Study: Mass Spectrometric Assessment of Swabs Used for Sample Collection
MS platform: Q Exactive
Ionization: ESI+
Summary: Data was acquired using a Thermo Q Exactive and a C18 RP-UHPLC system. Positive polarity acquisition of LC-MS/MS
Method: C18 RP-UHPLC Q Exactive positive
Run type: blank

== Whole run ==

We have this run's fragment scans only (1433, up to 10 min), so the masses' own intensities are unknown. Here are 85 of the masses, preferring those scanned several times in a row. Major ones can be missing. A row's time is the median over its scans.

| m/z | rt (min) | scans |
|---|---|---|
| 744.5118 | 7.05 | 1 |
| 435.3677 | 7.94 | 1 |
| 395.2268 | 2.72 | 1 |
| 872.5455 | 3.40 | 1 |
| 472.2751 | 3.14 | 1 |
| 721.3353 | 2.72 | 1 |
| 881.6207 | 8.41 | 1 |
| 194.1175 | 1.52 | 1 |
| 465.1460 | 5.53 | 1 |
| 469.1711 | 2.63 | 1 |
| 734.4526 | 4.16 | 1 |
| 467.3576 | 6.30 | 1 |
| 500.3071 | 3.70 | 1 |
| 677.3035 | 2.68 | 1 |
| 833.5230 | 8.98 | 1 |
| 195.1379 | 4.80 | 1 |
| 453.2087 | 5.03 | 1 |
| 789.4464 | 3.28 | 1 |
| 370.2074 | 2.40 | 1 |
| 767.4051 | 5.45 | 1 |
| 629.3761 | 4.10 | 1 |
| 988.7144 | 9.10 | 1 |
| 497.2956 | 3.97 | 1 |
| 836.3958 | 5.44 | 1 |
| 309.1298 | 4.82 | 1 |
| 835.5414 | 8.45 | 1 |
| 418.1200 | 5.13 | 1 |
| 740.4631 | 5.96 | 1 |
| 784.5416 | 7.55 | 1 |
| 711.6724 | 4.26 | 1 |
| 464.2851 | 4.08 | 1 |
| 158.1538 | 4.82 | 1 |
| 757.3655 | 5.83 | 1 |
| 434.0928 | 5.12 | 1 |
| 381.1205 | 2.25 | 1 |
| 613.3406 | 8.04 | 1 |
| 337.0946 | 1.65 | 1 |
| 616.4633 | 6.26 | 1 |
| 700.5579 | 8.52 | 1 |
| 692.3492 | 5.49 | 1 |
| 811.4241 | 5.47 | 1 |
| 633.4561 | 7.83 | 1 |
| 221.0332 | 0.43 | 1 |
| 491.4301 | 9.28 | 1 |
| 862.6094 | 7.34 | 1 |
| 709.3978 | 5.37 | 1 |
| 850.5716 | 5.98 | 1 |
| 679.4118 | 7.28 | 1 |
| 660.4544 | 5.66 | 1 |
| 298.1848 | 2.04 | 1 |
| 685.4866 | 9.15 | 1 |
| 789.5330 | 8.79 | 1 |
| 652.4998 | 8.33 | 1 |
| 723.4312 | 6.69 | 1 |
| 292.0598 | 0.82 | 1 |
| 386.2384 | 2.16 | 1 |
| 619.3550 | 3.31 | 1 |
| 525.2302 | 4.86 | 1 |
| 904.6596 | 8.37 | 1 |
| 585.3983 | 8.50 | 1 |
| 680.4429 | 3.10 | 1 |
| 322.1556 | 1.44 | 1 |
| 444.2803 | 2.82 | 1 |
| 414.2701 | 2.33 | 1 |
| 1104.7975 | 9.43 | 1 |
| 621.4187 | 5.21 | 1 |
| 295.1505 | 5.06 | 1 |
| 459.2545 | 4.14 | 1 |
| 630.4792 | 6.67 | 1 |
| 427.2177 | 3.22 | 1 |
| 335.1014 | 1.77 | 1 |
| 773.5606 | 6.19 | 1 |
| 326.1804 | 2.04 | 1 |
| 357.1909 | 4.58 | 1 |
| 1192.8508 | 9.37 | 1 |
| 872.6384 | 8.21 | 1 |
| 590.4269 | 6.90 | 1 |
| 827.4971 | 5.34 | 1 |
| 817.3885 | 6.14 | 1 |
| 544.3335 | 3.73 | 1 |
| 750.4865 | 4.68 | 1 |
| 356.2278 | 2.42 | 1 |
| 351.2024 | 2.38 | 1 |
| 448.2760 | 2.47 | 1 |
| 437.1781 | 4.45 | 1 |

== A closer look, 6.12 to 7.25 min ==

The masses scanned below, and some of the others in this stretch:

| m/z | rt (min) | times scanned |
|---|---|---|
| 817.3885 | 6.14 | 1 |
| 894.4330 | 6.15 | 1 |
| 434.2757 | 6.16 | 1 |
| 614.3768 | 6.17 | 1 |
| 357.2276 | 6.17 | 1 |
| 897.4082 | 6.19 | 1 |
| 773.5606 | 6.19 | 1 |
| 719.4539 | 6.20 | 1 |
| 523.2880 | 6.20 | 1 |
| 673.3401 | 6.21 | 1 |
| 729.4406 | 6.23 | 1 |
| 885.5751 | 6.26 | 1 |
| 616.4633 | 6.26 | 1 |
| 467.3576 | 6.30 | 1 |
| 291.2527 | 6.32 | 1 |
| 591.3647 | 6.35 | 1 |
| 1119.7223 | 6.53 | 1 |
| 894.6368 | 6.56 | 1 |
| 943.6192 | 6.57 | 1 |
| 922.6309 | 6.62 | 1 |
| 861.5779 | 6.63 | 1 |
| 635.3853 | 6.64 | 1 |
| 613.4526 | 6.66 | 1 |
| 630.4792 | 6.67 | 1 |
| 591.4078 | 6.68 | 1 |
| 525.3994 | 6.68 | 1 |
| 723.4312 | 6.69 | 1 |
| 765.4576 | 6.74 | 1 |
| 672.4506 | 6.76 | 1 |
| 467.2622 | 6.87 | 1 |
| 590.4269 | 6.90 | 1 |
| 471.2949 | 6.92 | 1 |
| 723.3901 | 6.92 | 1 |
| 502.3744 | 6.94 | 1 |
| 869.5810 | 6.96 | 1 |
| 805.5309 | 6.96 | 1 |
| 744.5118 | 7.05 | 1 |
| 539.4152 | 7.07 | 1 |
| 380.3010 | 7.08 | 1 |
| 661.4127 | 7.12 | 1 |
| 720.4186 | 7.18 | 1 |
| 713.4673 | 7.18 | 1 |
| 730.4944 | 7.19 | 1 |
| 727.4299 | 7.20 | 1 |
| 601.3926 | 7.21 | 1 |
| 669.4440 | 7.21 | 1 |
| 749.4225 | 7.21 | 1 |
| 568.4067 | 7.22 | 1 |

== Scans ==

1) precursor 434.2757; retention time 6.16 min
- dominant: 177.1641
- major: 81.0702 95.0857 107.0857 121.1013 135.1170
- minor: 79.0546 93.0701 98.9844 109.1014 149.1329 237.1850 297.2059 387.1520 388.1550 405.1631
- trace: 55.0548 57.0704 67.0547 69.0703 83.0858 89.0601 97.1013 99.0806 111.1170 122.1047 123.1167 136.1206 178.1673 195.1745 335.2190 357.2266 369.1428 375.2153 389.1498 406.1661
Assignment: C21H40NO8+; most likely C21H36O8 as [M+NH4]+. No structure assigned. Confidence 0.98. Class: Carboxylic acids and derivatives.
Peaks: m/z 297.2059 C17H29O4+; m/z 237.1850 C15H25O2+; m/z 195.1745 C13H23O+; m/z 177.1641 C13H21+; m/z 149.1329 C11H17+; m/z 135.1170 C10H15+; m/z 121.1013 C9H13+; m/z 109.1014 C8H13+; m/z 107.0857 C8H11+; m/z 97.1013 C7H13+; m/z 95.0857 C7H11+; m/z 93.0701 C7H9+; m/z 89.0601 C4H9O2+; m/z 83.0858 C6H11+; m/z 81.0702 C6H9+; m/z 79.0546 C6H7+; m/z 69.0703 C5H9+; m/z 67.0547 C5H7+; m/z 57.0704 C4H9+

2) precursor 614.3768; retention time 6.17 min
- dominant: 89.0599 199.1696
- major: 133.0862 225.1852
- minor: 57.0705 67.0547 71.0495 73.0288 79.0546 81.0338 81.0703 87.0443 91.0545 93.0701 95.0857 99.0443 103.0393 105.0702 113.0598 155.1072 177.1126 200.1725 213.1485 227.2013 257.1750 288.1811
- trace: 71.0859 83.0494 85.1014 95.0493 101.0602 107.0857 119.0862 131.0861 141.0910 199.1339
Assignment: Fragments with one fitting formula: 155.1072 C9H15O2+, 141.0910 C8H13O2+, 131.0861 C10H11+, 119.0862 C9H11+, 113.0598 C6H9O2+, 107.0857 C8H11+, 105.0702 C8H9+, 103.0393 C4H7O3+, 101.0602 C5H9O2+, 99.0443 C5H7O2+, 95.0857 C7H11+, 95.0493 C6H7O+, 93.0701 C7H9+, 91.0545 C7H7+, 89.0599 C4H9O2+, 87.0443 C4H7O2+, 85.1014 C6H13+, 83.0494 C5H7O+, 81.0703 C6H9+, 81.0338 C5H5O+, 79.0546 C6H7+, 73.0288 C3H5O2+, 71.0859 C5H11+, 71.0495 C4H7O+, 67.0547 C5H7+, 57.0705 C4H9+. Commonly read as 89.0599 (polyethylene glycol unit), though other structures fit. No formula scored well. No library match.

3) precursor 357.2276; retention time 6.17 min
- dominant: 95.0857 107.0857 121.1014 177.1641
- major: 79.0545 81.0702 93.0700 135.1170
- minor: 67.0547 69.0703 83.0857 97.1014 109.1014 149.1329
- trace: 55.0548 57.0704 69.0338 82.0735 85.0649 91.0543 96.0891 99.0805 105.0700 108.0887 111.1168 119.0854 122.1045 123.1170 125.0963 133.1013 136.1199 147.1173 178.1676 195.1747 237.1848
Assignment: C19H33O6+; most likely C19H32O6 as [M+H]+. No structure assigned. Confidence 0.98.
Peaks: m/z 237.1848 C15H25O2+; m/z 195.1747 C13H23O+; m/z 177.1641 C13H21+; m/z 149.1329 C11H17+; m/z 135.1170 C10H15+; m/z 121.1014 C9H13+; m/z 111.1168 C8H15+; m/z 109.1014 C8H13+; m/z 107.0857 C8H11+; m/z 99.0805 C6H11O+; m/z 97.1014 C7H13+; m/z 95.0857 C7H11+; m/z 93.0700 C7H9+; m/z 83.0857 C6H11+; m/z 81.0702 C6H9+; m/z 79.0545 C6H7+; m/z 69.0703 C5H9+; m/z 67.0547 C5H7+; m/z 57.0704 C4H9+; m/z 55.0548 C4H7+

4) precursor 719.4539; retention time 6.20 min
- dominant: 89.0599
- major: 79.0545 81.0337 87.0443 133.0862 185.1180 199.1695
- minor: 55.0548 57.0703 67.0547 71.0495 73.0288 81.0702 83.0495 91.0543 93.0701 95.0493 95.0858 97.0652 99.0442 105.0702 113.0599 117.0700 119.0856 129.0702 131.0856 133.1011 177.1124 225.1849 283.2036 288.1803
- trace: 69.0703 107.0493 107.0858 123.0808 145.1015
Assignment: Fragments with one fitting formula: 145.1015 C11H13+, 131.0856 C10H11+, 129.0702 C10H9+, 123.0808 C8H11O+, 119.0856 C9H11+, 117.0700 C9H9+, 113.0599 C6H9O2+, 107.0858 C8H11+, 107.0493 C7H7O+, 105.0702 C8H9+, 99.0442 C5H7O2+, 97.0652 C6H9O+, 95.0858 C7H11+, 95.0493 C6H7O+, 93.0701 C7H9+, 91.0543 C7H7+, 89.0599 C4H9O2+, 87.0443 C4H7O2+, 83.0495 C5H7O+, 81.0702 C6H9+, 81.0337 C5H5O+, 79.0545 C6H7+, 73.0288 C3H5O2+, 71.0495 C4H7O+, 69.0703 C5H9+, 67.0547 C5H7+, 57.0703 C4H9+, 55.0548 C4H7+. Commonly read as 91.0543 (benzyl or tropylium), 89.0599 (polyethylene glycol unit), though other structures fit. No formula scored well. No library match.

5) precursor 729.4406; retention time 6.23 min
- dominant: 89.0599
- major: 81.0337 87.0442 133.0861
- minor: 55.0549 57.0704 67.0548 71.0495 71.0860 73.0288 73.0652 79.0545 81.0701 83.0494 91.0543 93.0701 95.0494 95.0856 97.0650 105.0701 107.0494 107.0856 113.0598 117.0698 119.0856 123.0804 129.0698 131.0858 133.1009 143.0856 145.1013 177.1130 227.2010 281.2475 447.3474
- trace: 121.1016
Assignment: Formula candidates: C38H65O13+, score 0.57. If right, neutral C38H64O13, [M+H]+. Assuming C38H65O13+: assigned product ions: 447.3474 C28H47O4+, 281.2475 C18H33O2+, 227.2010 C14H27O2+, 145.1013 C11H13+, 143.0856 C11H11+, 131.0858 C10H11+, 129.0698 C10H9+, 123.0804 C8H11O+, 121.1016 C9H13+, 119.0856 C9H11+, 117.0698 C9H9+, 113.0598 C6H9O2+, 107.0856 C8H11+, 107.0494 C7H7O+, 105.0701 C8H9+, 97.0650 C6H9O+, 95.0856 C7H11+, 95.0494 C6H7O+, 93.0701 C7H9+, 91.0543 C7H7+, 89.0599 C4H9O2+, 87.0442 C4H7O2+, 83.0494 C5H7O+, 81.0701 C6H9+, 81.0337 C5H5O+, 79.0545 C6H7+, 73.0652 C4H9O+, 73.0288 C3H5O2+, 71.0860 C5H11+, 71.0495 C4H7O+, 67.0548 C5H7+, 57.0704 C4H9+, 55.0549 C4H7+. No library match.

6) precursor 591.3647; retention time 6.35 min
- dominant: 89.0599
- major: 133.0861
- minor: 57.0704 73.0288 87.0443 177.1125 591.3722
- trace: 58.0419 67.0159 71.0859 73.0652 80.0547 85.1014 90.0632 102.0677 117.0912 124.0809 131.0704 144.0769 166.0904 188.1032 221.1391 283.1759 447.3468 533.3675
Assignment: Fragments with one fitting formula: 89.0599 C4H9O2+, 87.0443 C4H7O2+, 85.1014 C6H13+, 73.0652 C4H9O+, 73.0288 C3H5O2+, 71.0859 C5H11+, 57.0704 C4H9+. Commonly read as 89.0599 (polyethylene glycol unit), though other structures fit. Formula candidates: C30H56O9P+, score 0.36; C32H51N2O8+, score 0.20. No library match.

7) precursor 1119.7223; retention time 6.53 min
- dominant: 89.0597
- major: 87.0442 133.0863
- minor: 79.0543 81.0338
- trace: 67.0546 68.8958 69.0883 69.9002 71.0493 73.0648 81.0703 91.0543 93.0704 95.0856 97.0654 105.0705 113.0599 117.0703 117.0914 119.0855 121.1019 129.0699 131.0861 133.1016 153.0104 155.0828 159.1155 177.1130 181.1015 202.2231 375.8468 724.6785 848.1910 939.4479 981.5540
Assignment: Fragments with one fitting formula: 131.0861 C10H11+, 129.0699 C10H9+, 121.1019 C9H13+, 119.0855 C9H11+, 117.0914 C6H13O2+, 117.0703 C9H9+, 113.0599 C6H9O2+, 105.0705 C8H9+, 97.0654 C6H9O+, 95.0856 C7H11+, 93.0704 C7H9+, 91.0543 C7H7+, 89.0597 C4H9O2+, 87.0442 C4H7O2+, 81.0703 C6H9+, 81.0338 C5H5O+, 79.0543 C6H7+, 67.0546 C5H7+. Commonly read as 89.0597 (polyethylene glycol unit), though other structures fit. No formula scored well. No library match.

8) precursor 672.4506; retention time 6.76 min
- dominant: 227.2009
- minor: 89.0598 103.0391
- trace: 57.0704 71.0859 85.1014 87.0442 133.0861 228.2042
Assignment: Likely CCCCCCCCCCCC(=O)OCCOCCOCCOCCOCCOCCOCCOCCOCCOCC(=O)O or a close isomer (C32H62O13, [M+NH4]+). Confidence 0.74.
Peaks: m/z 227.2009 C14H27O2+; m/z 103.0391 C4H7O3+; m/z 89.0598 C4H9O2+; m/z 87.0442 C4H7O2+

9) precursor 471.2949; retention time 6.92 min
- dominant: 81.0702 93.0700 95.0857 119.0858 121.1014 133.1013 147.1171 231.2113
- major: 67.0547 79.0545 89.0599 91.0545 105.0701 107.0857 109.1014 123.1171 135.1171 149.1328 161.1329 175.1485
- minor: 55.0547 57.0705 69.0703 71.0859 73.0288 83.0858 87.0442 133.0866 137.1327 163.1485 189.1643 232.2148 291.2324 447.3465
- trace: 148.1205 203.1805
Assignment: C25H43O8+; most likely C25H42O8 as [M+H]+. No structure assigned. Confidence 0.81.
Peaks: m/z 291.2324 C19H31O2+; m/z 231.2113 C17H27+; m/z 203.1805 C15H23+; m/z 189.1643 C14H21+; m/z 175.1485 C13H19+; m/z 163.1485 C12H19+; m/z 161.1329 C12H17+; m/z 149.1328 C11H17+; m/z 147.1171 C11H15+; m/z 137.1327 C10H17+; m/z 135.1171 C10H15+; m/z 123.1171 C9H15+; m/z 121.1014 C9H13+; m/z 119.0858 C9H11+; m/z 109.1014 C8H13+; m/z 107.0857 C8H11+; m/z 105.0701 C8H9+; m/z 95.0857 C7H11+; m/z 93.0700 C7H9+; m/z 91.0545 C7H7+; m/z 89.0599 C4H9O2+; m/z 87.0442 C4H7O2+; m/z 83.0858 C6H11+; m/z 81.0702 C6H9+; m/z 79.0545 C6H7+; m/z 73.0288 C3H5O2+; m/z 71.0859 C5H11+; m/z 69.0703 C5H9+; m/z 67.0547 C5H7+; m/z 57.0705 C4H9+; m/z 55.0547 C4H7+
Candidates for C25H42O8 [M+H]+, with the chance of each: methyl (E,9S,12S,13S)-9,12,13-triacetyloxyoctadec-10-enoate, CCCCCC(OC(C)=O)C(C=CC(CCCCCCCC(=O)OC)OC(C)=O)OC(C)=O (18%); methyl 11,12,15-triacetyloxyoctadec-13-enoate, CCCC(C=CC(OC(C)=O)C(CCCCCCCCCC(=O)OC)OC(C)=O)OC(C)=O (9%); something else (73%)

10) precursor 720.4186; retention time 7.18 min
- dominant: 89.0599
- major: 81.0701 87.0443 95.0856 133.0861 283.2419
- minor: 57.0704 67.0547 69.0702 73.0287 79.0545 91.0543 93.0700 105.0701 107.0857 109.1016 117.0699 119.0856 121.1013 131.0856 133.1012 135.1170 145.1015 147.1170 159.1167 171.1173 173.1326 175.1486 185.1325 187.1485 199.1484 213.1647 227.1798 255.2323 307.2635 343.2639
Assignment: Fragments with one fitting formula: 173.1326 C13H17+, 171.1173 C13H15+, 159.1167 C12H15+, 147.1170 C11H15+, 145.1015 C11H13+, 135.1170 C10H15+, 131.0856 C10H11+, 121.1013 C9H13+, 119.0856 C9H11+, 117.0699 C9H9+, 109.1016 C8H13+, 107.0857 C8H11+, 105.0701 C8H9+, 95.0856 C7H11+, 93.0700 C7H9+, 91.0543 C7H7+, 89.0599 C4H9O2+, 87.0443 C4H7O2+, 81.0701 C6H9+, 79.0545 C6H7+, 73.0287 C3H5O2+, 69.0702 C5H9+, 67.0547 C5H7+, 57.0704 C4H9+. Commonly read as 91.0543 (benzyl or tropylium), 89.0599 (polyethylene glycol unit), though other structures fit. Formula candidates: C35H62NO14+, score 0.12. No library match.

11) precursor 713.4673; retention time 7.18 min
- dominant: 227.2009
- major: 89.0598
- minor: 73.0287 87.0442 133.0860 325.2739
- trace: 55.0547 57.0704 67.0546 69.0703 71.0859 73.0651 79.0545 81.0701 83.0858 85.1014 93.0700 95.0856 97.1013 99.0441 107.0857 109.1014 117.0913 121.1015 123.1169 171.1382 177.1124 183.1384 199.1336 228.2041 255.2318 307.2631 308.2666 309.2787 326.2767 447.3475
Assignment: [M+H]+ of C35H68O14; a weak lead is CCCCCCCCCCCC(=O)OCCOCCOCCOCCOCCOCCOCCOCCOCCOCCOCCC(=O)O or something close to it. Confidence 0.51.
Peaks: m/z 325.2739 C20H37O3+; m/z 307.2631 C20H35O2+; m/z 255.2318 C16H31O2+; m/z 227.2009 C14H27O2+; m/z 109.1014 C8H13+; m/z 95.0856 C7H11+; m/z 89.0598 C4H9O2+; m/z 87.0442 C4H7O2+; m/z 81.0701 C6H9+; m/z 73.0287 C3H5O2+; m/z 71.0859 C5H11+; m/z 67.0546 C5H7+; m/z 57.0704 C4H9+
Candidates for C35H68O14 [M+H]+, with the chance of each: CCCCCCCCCCCC(=O)OCCOCCOCCOCCOCCOCCOCCOCCOCCOCCOCCC(=O)O (27%); CCCCCCCCCCCC(=O)OCCOCCOCCOCCOCCOCCOCCOCCOCCOCCOCC(=O)OC (4%); something else (69%)

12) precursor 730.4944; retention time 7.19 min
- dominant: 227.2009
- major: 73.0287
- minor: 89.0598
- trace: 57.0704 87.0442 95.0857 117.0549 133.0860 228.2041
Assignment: Comes out with scan 11, and together they fit one molecule, C35H68O14, as [M+H]+ there and [M+NH4]+ here. [M+NH4]+ of C35H68O14; a weak lead is CCCCCCCCCCCC(=O)OCCOCCOCCOCCOCCOCCOCCOCCOCCOCCOCCC(=O)O or something close to it. Confidence 0.51.
Peaks: m/z 227.2009 C14H27O2+; m/z 89.0598 C4H9O2+; m/z 73.0287 C3H5O2+
Candidates for C35H68O14 [M+NH4]+, with the chance of each: CCCCCCCCCCCC(=O)OCCOCCOCCOCCOCCOCCOCCOCCOCCOCCOCCC(=O)O (35%); CCCCCCCCCCCC(=O)OCCOCCOCCOCCOCCOCCOCCOCCOCCOCCOCC(=O)OC (18%); something else (47%)

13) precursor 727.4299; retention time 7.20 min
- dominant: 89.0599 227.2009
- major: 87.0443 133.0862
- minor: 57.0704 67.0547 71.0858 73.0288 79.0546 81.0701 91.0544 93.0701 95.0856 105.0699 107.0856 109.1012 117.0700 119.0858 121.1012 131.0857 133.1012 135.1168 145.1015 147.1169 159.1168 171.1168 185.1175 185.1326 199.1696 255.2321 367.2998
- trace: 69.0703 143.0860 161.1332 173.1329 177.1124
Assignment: Fragments with one fitting formula: 173.1329 C13H17+, 171.1168 C13H15+, 161.1332 C12H17+, 159.1168 C12H15+, 147.1169 C11H15+, 145.1015 C11H13+, 143.0860 C11H11+, 135.1168 C10H15+, 131.0857 C10H11+, 121.1012 C9H13+, 119.0858 C9H11+, 117.0700 C9H9+, 109.1012 C8H13+, 107.0856 C8H11+, 105.0699 C8H9+, 95.0856 C7H11+, 93.0701 C7H9+, 91.0544 C7H7+, 89.0599 C4H9O2+, 87.0443 C4H7O2+, 81.0701 C6H9+, 79.0546 C6H7+, 73.0288 C3H5O2+, 71.0858 C5H11+, 69.0703 C5H9+, 67.0547 C5H7+, 57.0704 C4H9+. Commonly read as 91.0544 (benzyl or tropylium), 89.0599 (polyethylene glycol unit), though other structures fit. No formula scored well. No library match.

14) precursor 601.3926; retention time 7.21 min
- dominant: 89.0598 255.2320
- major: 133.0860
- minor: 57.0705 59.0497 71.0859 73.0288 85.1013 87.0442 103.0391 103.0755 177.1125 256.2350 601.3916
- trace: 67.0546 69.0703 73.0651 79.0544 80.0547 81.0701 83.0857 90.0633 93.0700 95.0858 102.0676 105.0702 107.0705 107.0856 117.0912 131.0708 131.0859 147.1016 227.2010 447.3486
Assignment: Fragments with one fitting formula: 131.0708 C6H11O3+, 103.0755 C5H11O2+, 103.0391 C4H7O3+, 95.0858 C7H11+, 89.0598 C4H9O2+, 87.0442 C4H7O2+, 85.1013 C6H13+, 81.0701 C6H9+, 73.0651 C4H9O+, 73.0288 C3H5O2+, 71.0859 C5H11+, 67.0546 C5H7+, 59.0497 C3H7O+, 57.0705 C4H9+. Commonly read as 89.0598 (polyethylene glycol unit), though other structures fit. Formula candidates: C32H57O10+, score 0.30. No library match.

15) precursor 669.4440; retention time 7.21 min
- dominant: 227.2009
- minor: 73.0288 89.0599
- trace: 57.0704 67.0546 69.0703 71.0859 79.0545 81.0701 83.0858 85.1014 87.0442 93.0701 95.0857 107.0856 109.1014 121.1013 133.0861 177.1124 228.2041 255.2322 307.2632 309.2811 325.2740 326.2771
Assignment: Tentative composition C33H65O13+. Another ion of the same compound would help confirm this. Confidence 0.76.
Peaks: m/z 325.2740 C20H37O3+; m/z 307.2632 C20H35O2+; m/z 255.2322 C16H31O2+; m/z 227.2009 C14H27O2+; m/z 95.0857 C7H11+; m/z 89.0599 C4H9O2+; m/z 87.0442 C4H7O2+; m/z 81.0701 C6H9+; m/z 73.0288 C3H5O2+; m/z 57.0704 C4H9+

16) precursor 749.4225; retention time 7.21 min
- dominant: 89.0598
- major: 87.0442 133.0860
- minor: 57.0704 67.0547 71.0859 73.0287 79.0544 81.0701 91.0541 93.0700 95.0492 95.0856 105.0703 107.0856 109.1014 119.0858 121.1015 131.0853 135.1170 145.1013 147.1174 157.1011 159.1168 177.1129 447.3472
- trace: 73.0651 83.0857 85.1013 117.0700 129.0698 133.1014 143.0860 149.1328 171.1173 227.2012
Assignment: Fragments with one fitting formula: 171.1173 C13H15+, 159.1168 C12H15+, 157.1011 C12H13+, 147.1174 C11H15+, 145.1013 C11H13+, 143.0860 C11H11+, 135.1170 C10H15+, 131.0853 C10H11+, 129.0698 C10H9+, 121.1015 C9H13+, 119.0858 C9H11+, 117.0700 C9H9+, 109.1014 C8H13+, 107.0856 C8H11+, 105.0703 C8H9+, 95.0856 C7H11+, 95.0492 C6H7O+, 93.0700 C7H9+, 91.0541 C7H7+, 89.0598 C4H9O2+, 87.0442 C4H7O2+, 85.1013 C6H13+, 83.0857 C6H11+, 81.0701 C6H9+, 79.0544 C6H7+, 73.0287 C3H5O2+, 71.0859 C5H11+, 67.0547 C5H7+, 57.0704 C4H9+. Commonly read as 91.0541 (benzyl or tropylium), 89.0598 (polyethylene glycol unit), though other structures fit. Formula candidates: C44H61O10+, score 0.13. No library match.

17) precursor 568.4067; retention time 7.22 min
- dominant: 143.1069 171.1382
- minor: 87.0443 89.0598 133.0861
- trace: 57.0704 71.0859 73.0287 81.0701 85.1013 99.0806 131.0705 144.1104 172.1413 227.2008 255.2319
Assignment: [M+NH4]+ of C28H54O10; a weak lead is CCCCCCCC(=O)OCCOCCOCCOCCOCCOCCOCCOC(=O)CCCCC or something close to it. Confidence 0.51. Class: Fatty Acyls.
Peaks: m/z 255.2319 C16H31O2+; m/z 227.2008 C14H27O2+; m/z 171.1382 C10H19O2+; m/z 143.1069 C8H15O2+; m/z 89.0598 C4H9O2+; m/z 87.0443 C4H7O2+; m/z 71.0859 C5H11+; m/z 57.0704 C4H9+
Candidates for C28H54O10 [M+NH4]+, with the chance of each: CCCCCCCC(=O)OCCOCCOCCOCCOCCOCCOCCOC(=O)CCCCC (37%); CCCCCC(=O)OCCOCCOCCOCCOCCOCCOCCOC(=O)C(CC)CCCC (17%); something else (46%)

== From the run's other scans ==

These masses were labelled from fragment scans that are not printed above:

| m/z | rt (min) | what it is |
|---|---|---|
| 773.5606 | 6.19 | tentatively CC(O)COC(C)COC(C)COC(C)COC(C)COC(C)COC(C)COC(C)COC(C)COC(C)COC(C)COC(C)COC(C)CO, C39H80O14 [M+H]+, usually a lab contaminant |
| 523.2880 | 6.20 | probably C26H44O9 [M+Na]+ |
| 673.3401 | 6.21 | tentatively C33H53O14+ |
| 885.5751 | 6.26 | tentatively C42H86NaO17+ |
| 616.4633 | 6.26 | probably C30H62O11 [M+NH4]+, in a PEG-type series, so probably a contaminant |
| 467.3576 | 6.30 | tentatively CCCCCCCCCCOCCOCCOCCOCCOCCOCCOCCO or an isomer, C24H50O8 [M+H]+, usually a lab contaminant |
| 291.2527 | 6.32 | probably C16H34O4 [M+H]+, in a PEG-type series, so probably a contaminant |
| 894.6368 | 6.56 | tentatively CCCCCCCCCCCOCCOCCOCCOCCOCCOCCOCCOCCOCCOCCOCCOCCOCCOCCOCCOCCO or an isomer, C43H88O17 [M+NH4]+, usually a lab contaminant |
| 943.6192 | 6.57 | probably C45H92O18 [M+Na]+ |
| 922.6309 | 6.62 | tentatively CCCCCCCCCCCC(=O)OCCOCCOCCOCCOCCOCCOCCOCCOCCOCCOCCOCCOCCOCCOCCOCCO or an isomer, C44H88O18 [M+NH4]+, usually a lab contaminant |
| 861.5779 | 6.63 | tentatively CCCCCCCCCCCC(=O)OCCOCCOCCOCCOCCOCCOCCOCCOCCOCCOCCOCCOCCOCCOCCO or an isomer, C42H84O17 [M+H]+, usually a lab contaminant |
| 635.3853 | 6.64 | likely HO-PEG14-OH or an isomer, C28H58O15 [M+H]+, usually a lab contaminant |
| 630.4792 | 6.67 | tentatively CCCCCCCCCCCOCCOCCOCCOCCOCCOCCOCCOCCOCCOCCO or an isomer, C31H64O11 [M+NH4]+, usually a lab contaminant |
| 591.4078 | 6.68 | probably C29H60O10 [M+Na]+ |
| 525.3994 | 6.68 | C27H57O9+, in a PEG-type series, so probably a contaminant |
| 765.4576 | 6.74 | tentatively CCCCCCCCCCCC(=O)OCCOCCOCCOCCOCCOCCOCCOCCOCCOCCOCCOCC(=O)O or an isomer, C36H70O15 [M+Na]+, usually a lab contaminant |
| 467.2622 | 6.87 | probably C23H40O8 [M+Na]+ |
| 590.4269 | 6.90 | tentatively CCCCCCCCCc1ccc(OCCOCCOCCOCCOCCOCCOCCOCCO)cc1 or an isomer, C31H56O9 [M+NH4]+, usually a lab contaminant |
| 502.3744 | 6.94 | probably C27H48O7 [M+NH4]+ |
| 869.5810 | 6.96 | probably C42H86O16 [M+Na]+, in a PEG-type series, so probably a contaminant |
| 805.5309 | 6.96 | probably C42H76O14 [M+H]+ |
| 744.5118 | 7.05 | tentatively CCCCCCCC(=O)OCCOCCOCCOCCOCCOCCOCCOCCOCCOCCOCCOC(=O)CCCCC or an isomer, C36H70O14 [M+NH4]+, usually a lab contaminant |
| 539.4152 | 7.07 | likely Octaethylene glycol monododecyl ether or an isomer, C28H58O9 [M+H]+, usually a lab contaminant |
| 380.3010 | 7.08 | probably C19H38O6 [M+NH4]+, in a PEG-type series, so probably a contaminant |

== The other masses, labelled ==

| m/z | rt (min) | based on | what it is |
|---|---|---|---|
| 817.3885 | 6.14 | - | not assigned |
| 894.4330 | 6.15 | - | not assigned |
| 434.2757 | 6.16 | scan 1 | probably C21H36O8 [M+NH4]+ |
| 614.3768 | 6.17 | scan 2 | not assigned |
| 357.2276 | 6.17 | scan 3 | probably C19H32O6 [M+H]+ |
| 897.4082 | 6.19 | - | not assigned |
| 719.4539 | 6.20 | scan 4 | not assigned |
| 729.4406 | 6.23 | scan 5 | not assigned |
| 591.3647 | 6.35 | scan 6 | not assigned |
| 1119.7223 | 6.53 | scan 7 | not assigned |
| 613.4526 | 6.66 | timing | probably [M+H]+ of the molecule that gives 630.4792 (tentatively CCCCCCCCCCCOCCOCCOCCOCCOCCOCCOCCOCCOCCOCCO or an isomer), usually a lab contaminant |
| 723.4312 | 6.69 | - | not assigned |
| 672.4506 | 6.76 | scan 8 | likely CCCCCCCCCCCC(=O)OCCOCCOCCOCCOCCOCCOCCOCCOCCOCC(=O)O or an isomer, C32H62O13 [M+NH4]+, usually a lab contaminant |
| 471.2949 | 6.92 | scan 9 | probably C25H42O8 [M+H]+ |
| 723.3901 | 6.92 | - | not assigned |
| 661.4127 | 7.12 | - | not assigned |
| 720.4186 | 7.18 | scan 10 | not assigned |
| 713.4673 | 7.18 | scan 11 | tentatively CCCCCCCCCCCC(=O)OCCOCCOCCOCCOCCOCCOCCOCCOCCOCCOCCC(=O)O or an isomer, C35H68O14 [M+H]+, usually a lab contaminant |
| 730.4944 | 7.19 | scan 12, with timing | probably [M+NH4]+ of the molecule that gives 713.4673 (C35H68O14), usually a lab contaminant |
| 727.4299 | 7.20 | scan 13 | not assigned |
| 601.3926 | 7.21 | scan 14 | not assigned |
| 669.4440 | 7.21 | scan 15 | tentatively C33H65O13+ |
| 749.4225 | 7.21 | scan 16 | not assigned |
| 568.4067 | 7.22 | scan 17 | tentatively CCCCCCCC(=O)OCCOCCOCCOCCOCCOCCOCCOC(=O)CCCCC or an isomer, C28H54O10 [M+NH4]+, usually a lab contaminant |

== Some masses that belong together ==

- At 6.67 min, 2 masses probably come from one molecule, tentatively CCCCCCCCCCCOCCOCCOCCOCCOCCOCCOCCOCCOCCOCCO or an isomer (C31H64O11), usually a lab contaminant: 630.4792 [M+NH4]+ and 613.4526 [M+H]+.
- At 7.18 min, 2 masses probably come from one molecule, tentatively CCCCCCCCCCCC(=O)OCCOCCOCCOCCOCCOCCOCCOCCOCCOCCOCCC(=O)O or an isomer (C35H68O14), usually a lab contaminant: 713.4673 [M+H]+ and 730.4944 [M+NH4]+.